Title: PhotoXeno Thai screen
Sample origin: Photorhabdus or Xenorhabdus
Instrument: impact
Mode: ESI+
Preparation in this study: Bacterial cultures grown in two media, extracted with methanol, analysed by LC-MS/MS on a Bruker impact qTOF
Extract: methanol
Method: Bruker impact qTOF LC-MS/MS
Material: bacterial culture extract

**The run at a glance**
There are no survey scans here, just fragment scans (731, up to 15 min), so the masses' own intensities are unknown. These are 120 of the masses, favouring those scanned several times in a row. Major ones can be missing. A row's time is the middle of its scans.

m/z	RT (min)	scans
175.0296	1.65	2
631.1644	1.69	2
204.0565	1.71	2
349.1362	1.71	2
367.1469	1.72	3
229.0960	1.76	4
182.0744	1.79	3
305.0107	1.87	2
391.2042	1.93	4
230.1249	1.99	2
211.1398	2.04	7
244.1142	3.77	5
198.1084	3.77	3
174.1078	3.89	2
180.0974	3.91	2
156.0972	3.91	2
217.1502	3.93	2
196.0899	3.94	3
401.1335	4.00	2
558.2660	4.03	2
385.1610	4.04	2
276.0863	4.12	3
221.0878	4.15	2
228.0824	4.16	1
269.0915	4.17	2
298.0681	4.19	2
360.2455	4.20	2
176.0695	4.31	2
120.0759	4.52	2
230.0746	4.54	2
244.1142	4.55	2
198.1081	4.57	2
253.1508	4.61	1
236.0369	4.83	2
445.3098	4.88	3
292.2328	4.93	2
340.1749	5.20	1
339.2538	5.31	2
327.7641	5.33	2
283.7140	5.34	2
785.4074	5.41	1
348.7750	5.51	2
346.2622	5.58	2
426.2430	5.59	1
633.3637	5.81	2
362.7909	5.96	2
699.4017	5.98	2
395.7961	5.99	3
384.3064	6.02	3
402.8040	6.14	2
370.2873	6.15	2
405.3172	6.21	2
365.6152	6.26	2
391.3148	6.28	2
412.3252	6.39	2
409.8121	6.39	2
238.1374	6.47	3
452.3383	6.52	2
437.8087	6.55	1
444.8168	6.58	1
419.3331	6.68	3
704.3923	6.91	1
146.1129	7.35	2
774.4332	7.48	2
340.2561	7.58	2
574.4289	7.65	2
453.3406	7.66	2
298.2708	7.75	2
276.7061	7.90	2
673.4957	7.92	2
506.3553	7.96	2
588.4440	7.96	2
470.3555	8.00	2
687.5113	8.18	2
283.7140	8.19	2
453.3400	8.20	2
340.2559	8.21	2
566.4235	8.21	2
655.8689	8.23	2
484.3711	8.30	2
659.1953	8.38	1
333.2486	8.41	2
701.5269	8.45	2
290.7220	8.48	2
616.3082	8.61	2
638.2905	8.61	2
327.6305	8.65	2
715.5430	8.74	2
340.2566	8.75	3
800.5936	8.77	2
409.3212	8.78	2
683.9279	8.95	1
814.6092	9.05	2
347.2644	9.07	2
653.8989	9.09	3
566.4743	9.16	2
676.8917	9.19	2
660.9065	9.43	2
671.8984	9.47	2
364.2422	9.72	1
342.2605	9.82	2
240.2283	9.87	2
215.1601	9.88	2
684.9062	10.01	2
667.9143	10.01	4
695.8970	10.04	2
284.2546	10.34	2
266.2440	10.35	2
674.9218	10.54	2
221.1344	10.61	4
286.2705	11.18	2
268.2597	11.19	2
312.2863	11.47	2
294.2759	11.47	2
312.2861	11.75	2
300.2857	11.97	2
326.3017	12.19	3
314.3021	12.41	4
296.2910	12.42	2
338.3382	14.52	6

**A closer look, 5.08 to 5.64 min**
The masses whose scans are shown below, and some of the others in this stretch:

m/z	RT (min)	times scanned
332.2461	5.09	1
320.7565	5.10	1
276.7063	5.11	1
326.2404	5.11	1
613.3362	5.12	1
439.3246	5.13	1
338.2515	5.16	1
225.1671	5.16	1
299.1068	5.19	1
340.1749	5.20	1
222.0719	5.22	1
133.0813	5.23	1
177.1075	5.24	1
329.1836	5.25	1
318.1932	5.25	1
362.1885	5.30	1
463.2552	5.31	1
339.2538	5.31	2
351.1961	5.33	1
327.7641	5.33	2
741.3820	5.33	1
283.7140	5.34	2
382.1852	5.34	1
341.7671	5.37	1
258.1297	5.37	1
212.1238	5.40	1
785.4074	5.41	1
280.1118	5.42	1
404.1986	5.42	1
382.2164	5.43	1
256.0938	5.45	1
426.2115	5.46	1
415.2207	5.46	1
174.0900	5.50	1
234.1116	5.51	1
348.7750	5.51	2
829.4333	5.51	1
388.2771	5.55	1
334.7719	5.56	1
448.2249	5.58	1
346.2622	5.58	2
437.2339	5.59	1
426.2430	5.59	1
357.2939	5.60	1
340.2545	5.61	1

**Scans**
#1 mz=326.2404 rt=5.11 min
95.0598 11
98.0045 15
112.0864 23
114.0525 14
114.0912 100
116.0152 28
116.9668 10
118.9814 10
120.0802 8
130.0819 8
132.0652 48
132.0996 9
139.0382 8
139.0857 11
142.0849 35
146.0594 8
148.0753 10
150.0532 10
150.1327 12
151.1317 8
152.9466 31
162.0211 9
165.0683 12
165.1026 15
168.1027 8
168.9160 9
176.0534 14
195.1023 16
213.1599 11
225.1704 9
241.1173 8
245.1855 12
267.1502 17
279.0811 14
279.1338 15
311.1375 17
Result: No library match. Ranked ion formulas (unconfirmed): C17H32N3O3+, score 0.11.

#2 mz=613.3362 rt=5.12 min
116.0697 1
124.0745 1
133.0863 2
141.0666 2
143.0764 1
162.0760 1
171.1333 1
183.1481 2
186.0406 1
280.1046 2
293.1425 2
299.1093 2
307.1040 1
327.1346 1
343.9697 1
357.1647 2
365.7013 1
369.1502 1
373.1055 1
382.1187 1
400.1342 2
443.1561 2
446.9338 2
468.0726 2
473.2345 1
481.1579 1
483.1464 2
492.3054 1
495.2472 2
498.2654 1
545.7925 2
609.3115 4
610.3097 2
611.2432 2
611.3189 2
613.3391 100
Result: Tentative composition C26H54NaO14+. Another ion of the same compound would help confirm this.

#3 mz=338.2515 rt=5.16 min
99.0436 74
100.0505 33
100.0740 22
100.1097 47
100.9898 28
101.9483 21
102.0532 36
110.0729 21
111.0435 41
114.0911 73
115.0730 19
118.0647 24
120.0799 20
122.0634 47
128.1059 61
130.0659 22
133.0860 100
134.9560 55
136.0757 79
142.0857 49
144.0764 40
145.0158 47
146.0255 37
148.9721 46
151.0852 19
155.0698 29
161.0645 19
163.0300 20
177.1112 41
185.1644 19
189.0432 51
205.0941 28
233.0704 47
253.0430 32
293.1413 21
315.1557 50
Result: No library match. Ranked ion formulas (unconfirmed): C16H36NO6+, score 0.19. Small ions: 102.0532 C4H8NO2+, 100.1097 C6H14N+.

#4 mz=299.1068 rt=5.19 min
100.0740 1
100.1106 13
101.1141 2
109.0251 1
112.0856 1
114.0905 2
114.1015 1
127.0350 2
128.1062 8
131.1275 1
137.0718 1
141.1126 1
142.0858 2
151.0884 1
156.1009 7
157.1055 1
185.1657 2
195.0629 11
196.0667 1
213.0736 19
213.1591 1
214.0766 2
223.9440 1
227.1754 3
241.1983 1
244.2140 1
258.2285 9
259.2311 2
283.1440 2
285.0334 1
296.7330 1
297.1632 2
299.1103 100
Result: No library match. Formula: undetermined. Small ions: 131.1275 C5H15N4+, 100.1106 C6H14N+.

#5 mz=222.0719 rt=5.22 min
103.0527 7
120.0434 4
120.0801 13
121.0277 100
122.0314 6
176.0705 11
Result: Ion C11H12NO4+, likely [M+H]+ of C11H11NO4; structure open. Confidence 0.78.
Peak assignments:
- 176.0705 C10H10NO2+ (CH2O2 lost)
- 121.0277 C7H5O2+ (C4H7NO2 lost)
- 120.0801 C8H10N+ (C3H2O4 lost)
- 120.0434 C7H6NO+ (C4H6O3 lost)
- 103.0527 C8H7+ (C3H5NO4 lost)

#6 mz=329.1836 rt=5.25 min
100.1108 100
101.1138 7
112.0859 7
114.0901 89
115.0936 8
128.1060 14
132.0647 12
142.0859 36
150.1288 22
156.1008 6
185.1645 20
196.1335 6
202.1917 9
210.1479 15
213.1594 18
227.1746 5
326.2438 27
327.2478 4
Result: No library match. Ranked ion formulas (unconfirmed): C19H25N2O3+, score 0.44. Small ions: 100.1108 C6H14N+.

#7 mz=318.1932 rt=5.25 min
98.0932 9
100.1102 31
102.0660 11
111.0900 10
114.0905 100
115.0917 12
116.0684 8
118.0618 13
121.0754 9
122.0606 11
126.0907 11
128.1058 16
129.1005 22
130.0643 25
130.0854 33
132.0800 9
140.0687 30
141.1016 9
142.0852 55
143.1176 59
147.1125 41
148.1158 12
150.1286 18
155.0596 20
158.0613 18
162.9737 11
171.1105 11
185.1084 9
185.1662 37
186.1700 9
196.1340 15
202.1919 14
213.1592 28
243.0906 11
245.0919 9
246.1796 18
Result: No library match. Formula: undetermined. Small ions: 150.1286 C10H16N+, 116.0684 C5H10NO2+, 100.1102 C6H14N+.

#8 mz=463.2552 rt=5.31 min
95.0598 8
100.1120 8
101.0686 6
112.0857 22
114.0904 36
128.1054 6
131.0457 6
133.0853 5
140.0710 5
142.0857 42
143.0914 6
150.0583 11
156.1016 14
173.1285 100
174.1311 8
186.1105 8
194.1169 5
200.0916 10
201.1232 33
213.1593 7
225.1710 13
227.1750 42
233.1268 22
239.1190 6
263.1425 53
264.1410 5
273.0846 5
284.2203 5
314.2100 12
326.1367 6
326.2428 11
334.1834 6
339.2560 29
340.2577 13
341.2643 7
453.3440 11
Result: Ion C20H39N4O6S+, likely [M+H]+ of C20H38N4O6S; structure open. A better scan would help confirm this. Confidence 0.87.
Peak assignments:
- 334.1834 C19H28NO2S+
- 326.2428 C17H32N3O3+ (C3H7NO3S lost)
- 326.1367 C11H24N3O6S+ (C9H15N lost)
- 314.2100 C17H32NO2S+ (C3H7N3O4 lost)
- 284.2203 C16H30NO3+ (C4H9N3O3S lost)
- 264.1410 C11H22NO6+ (C9H17N3S lost)
- 263.1425 C11H23N2O3S+
- 233.1268 C13H17N2O2+
- 227.1750 C12H23N2O2+
- 225.1710 C11H21N4O+
- 213.1593 C11H21N2O2+
- 201.1232 C9H17N2O3+
- 200.0916 C9H14NO4+
- 194.1169 C11H16NO2+
- 186.1105 C9H16NO3+
- 173.1285 C8H17N2O2+
- 156.1016 C8H14NO2+
- 150.0583 C5H12NO2S+
- 142.0857 C7H12NO2+
- 140.0710 C7H10NO2+
- 133.0853 C6H13O3+
- 131.0457 C4H7N2O3+
- 128.1054 C7H14NO+
- 114.0904 C6H12NO+
- 112.0857 C5H10N3+
- 101.0686 C4H9N2O+
- 100.1120 C6H14N+
- 95.0598 C5H7N2+
Ranked candidates for C20H38N4O6S [M+H]+:
- CSCCC(NC(=O)C(CC(C)C)NC(=O)C(NC(=O)C(N)C(C)O)C(C)C)C(=O)O (in silico), p=0.12
- CCC(C)C(NC(=O)C(NC(=O)C(N)C(C)O)C(C)C)C(=O)NC(CCSC)C(=O)O (in silico), p=0.04
- not listed, p=0.84

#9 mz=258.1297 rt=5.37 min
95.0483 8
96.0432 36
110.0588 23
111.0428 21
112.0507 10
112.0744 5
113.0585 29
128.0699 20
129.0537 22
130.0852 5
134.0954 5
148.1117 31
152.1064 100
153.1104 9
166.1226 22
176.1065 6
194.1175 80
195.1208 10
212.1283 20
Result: Ion C12H20NO5+, likely [M+H]+ of C12H19NO5; structure open. Confidence 0.73.
Peak assignments:
- 212.1283 C11H18NO3+ (CH2O2 lost)
- 194.1175 C11H16NO2+ (CH2O2 + H2O lost)
- 176.1065 C11H14NO+
- 166.1226 C10H16NO+ (C2H4O4 lost)
- 152.1064 C9H14NO+ (C3H6O4 lost)
- 148.1117 C10H14N+ (C2H6O5 lost)
- 134.0954 C9H12N+ (C3H8O5 lost)
- 130.0852 C6H12NO2+ (C6H8O3 lost)
- 129.0537 C6H9O3+ (C6H11NO2 lost)
- 128.0699 C6H10NO2+ (C6H10O3 lost)
- 113.0585 C6H9O2+ (C6H11NO3 lost)
- 112.0744 C6H10NO+ (C6H10O4 lost)
- 111.0428 C6H7O2+ (C6H13NO3 lost)
- 110.0588 C6H8NO+ (C6H12O4 lost)
- 96.0432 C5H6NO+ (C7H14O4 lost)
- 95.0483 C6H7O+ (C6H13NO4 lost)

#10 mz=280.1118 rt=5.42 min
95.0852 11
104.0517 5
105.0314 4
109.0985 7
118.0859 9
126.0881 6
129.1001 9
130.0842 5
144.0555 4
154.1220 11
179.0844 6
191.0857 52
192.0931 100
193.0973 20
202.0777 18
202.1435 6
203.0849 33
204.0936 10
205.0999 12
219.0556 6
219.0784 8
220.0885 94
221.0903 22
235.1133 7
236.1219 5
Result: Appears at about the same time as scan 9, and together they fit one molecule, C12H19NO5, as [M+H]+ there and [M+Na]+ here. So this ion is probably C12H19NNaO5+.

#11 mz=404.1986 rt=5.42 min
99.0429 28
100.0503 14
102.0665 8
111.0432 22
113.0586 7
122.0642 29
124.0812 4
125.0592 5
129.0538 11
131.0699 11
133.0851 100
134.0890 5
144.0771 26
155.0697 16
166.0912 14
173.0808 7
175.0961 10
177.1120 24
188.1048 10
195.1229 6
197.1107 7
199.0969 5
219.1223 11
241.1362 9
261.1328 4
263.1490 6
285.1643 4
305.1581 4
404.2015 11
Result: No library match. Ranked ion formulas (unconfirmed): C21H30N3O3S+, score 0.14.

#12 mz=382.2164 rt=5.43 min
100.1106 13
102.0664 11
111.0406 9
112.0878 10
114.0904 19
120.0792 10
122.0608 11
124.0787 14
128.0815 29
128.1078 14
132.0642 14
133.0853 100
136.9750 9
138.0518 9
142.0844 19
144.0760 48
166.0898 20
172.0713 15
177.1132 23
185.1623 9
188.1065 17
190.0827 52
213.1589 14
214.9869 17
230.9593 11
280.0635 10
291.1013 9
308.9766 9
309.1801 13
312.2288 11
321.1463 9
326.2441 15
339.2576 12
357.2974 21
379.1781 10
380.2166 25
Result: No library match. Formula: undetermined. Small ions: 132.0642 C5H10NO3+, 100.1106 C6H14N+.

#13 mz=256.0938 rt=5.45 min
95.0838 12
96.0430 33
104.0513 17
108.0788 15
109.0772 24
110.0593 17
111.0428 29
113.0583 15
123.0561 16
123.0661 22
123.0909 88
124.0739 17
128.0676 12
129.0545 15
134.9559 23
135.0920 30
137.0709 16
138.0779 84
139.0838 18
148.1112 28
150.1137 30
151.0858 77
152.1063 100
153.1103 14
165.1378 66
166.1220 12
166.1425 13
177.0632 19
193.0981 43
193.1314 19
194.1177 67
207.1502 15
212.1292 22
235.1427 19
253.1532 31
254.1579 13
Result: Tentative composition C10H19NNaO3S+. Another ion of the same compound would help confirm this. Some main peaks are unassigned, so the spectrum may be mixed.

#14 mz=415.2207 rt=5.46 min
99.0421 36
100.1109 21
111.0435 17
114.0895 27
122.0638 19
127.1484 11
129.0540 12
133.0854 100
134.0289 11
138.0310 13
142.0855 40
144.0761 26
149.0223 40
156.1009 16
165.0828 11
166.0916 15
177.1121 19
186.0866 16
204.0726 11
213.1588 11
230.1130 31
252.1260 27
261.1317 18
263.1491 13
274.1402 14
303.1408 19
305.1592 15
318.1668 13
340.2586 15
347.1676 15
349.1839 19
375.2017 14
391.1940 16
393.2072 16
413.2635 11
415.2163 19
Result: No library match. Ranked ion formulas (unconfirmed): C23H31N2O5+, score 0.34. Small ions: 127.1484 C9H19+, 100.1109 C6H14N+.

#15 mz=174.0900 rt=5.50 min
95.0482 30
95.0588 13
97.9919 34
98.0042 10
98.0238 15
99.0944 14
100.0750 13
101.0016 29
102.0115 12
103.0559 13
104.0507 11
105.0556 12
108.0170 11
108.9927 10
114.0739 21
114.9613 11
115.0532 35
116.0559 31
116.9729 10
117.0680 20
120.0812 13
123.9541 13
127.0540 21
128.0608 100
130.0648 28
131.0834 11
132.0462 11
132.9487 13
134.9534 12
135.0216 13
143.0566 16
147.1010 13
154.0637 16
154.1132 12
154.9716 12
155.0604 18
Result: Ion C11H12NO+, likely [M+H]+ of C11H11NO; structure open.

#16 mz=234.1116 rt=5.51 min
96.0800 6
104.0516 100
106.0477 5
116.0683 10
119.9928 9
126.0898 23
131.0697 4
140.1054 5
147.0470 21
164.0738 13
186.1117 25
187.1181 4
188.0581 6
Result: Ion C10H20NO3S+, likely [M+H]+ of C10H19NO3S; structure open. Confidence 0.95. Likely class: Carboxylic acids and derivatives.
Peak assignments:
- 186.1117 C9H16NO3+ (CH4S lost)
- 164.0738 C6H14NO2S+ (C4H6O lost)
- 147.0470 C6H11O2S+ (C4H9NO lost)
- 140.1054 C8H14NO+ (C2H6O2S lost)
- 131.0697 C6H11O3+ (C4H9NS lost)
- 126.0898 C7H12NO+ (C3H8O2S lost)
- 116.0683 C5H10NO2+ (C5H10OS lost)
- 106.0477 C3H8NO3+ (C7H12S lost)
- 104.0516 C4H10NS+ (C6H10O3 lost)
- 96.0800 C6H10N+ (C4H10O3S lost)
Ranked candidates for C10H19NO3S [M+H]+:
- methyl (2S)-2-(butanoylamino)-4-methylsulfanylbutanoate, CCCC(=O)NC(CCSC)C(=O)OC, p=0.42
- not listed, p=0.58

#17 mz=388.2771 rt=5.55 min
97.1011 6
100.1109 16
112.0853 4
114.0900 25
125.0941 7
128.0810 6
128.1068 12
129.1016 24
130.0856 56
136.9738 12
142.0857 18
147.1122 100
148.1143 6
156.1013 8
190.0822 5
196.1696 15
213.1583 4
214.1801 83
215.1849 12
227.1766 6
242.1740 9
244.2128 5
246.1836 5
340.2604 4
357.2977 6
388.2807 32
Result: Ion C19H38N3O5+, likely [M+H]+ of C19H37N3O5; structure open. A better scan would help confirm this. Confidence 0.78.
Peak assignments:
- 388.2807 C19H38N3O5+ (precursor)
- 340.2604 C18H34N3O3+ (CH4O2 lost)
- 246.1836 C16H24NO+
- 242.1740 C13H24NO3+ (C6H14N2O2 lost)
- 214.1801 C12H24NO2+ (C7H14N2O3 lost)
- 213.1583 C11H21N2O2+ (C8H17NO3 lost)
- 196.1696 C12H22NO+ (C7H16N2O4 lost)
- 190.0822 C6H12N3O4+ (C13H26O lost)
- 156.1013 C8H14NO2+
- 147.1122 C6H15N2O2+
- 142.0857 C7H12NO2+
- 130.0856 C6H12NO2+
- 129.1016 C6H13N2O+
- 128.1068 C7H14NO+
- 128.0810 C5H10N3O+
- 114.0900 C6H12NO+
- 112.0853 C5H10N3+
- 100.1109 C6H14N+
- 97.1011 C7H13+
Ranked candidates for C19H37N3O5 [M+H]+:
- CCCCCC(O)CC(=O)NC(C(=O)NC(CCCCN)C(=O)O)C(C)C (in silico), p=0.14
- not listed, p=0.86

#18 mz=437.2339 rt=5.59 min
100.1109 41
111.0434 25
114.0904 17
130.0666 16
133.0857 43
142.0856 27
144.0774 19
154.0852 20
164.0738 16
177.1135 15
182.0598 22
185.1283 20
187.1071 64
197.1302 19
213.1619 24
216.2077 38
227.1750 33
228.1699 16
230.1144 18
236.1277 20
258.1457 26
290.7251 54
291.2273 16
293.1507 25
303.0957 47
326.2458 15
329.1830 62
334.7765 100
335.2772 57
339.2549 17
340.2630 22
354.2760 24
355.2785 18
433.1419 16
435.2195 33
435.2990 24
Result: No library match. Formula: undetermined. Neutral losses: H3PO4 to 339.2549. Small ions: 100.1109 C6H14N+.

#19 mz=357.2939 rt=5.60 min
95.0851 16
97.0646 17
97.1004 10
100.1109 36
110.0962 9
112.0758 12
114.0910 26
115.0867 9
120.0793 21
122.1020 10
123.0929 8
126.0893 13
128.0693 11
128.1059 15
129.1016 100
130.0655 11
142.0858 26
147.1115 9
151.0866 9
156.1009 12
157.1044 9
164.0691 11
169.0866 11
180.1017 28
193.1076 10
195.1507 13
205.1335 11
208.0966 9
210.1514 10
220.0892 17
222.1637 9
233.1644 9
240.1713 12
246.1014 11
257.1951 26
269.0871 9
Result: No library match. Formula: undetermined. Small ions: 115.0867 C5H11N2O+, 100.1109 C6H14N+, 97.1004 C7H13+.

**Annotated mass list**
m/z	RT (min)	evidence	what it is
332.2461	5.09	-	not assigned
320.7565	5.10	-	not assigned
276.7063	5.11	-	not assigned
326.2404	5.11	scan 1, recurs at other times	not assigned (perhaps background, or a peak's tail)
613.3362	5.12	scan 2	tentatively C26H54NaO14+
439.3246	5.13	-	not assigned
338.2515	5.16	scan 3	not assigned
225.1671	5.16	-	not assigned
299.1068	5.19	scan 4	not assigned
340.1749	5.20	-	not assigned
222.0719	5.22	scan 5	probably C11H11NO4 [M+H]+
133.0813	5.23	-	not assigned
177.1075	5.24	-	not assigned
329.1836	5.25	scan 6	not assigned
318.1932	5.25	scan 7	not assigned
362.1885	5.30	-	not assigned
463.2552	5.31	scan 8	probably C20H38N4O6S [M+H]+
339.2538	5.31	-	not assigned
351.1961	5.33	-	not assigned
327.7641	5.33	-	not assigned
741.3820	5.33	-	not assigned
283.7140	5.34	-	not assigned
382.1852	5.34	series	probably an ethoxylated polymer, one of a series 44.026 Da apart in neutral mass
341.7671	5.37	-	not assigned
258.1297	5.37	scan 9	probably C12H19NO5 [M+H]+
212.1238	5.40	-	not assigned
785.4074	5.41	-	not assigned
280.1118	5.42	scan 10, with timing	probably [M+Na]+ of the molecule that gives 258.1297 (C12H19NO5)
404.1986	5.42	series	probably an ethoxylated polymer, one of a series 44.026 Da apart in neutral mass
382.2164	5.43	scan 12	not assigned
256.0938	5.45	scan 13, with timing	probably [M+Na]+ of the molecule that gives 234.1116 (C10H19NO3S)
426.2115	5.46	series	probably an ethoxylated polymer, one of a series 44.026 Da apart in neutral mass
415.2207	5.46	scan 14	not assigned
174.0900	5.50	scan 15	probably C11H11NO [M+H]+
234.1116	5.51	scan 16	probably C10H19NO3S [M+H]+
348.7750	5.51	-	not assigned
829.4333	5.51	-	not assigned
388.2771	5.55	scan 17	probably C19H37N3O5 [M+H]+
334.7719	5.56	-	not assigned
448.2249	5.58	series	probably an ethoxylated polymer, one of a series 44.026 Da apart in neutral mass
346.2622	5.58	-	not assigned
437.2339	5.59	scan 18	not assigned
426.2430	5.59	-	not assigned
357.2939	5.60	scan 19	not assigned
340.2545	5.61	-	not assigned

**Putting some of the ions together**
- At 5.37 min, 2 masses probably come from one molecule, C12H19NO5: 258.1297 [M+H]+ and 280.1118 [M+Na]+.
- At 5.51 min, 2 masses probably come from one molecule, C10H19NO3S: 234.1116 [M+H]+ and 256.0938 [M+Na]+.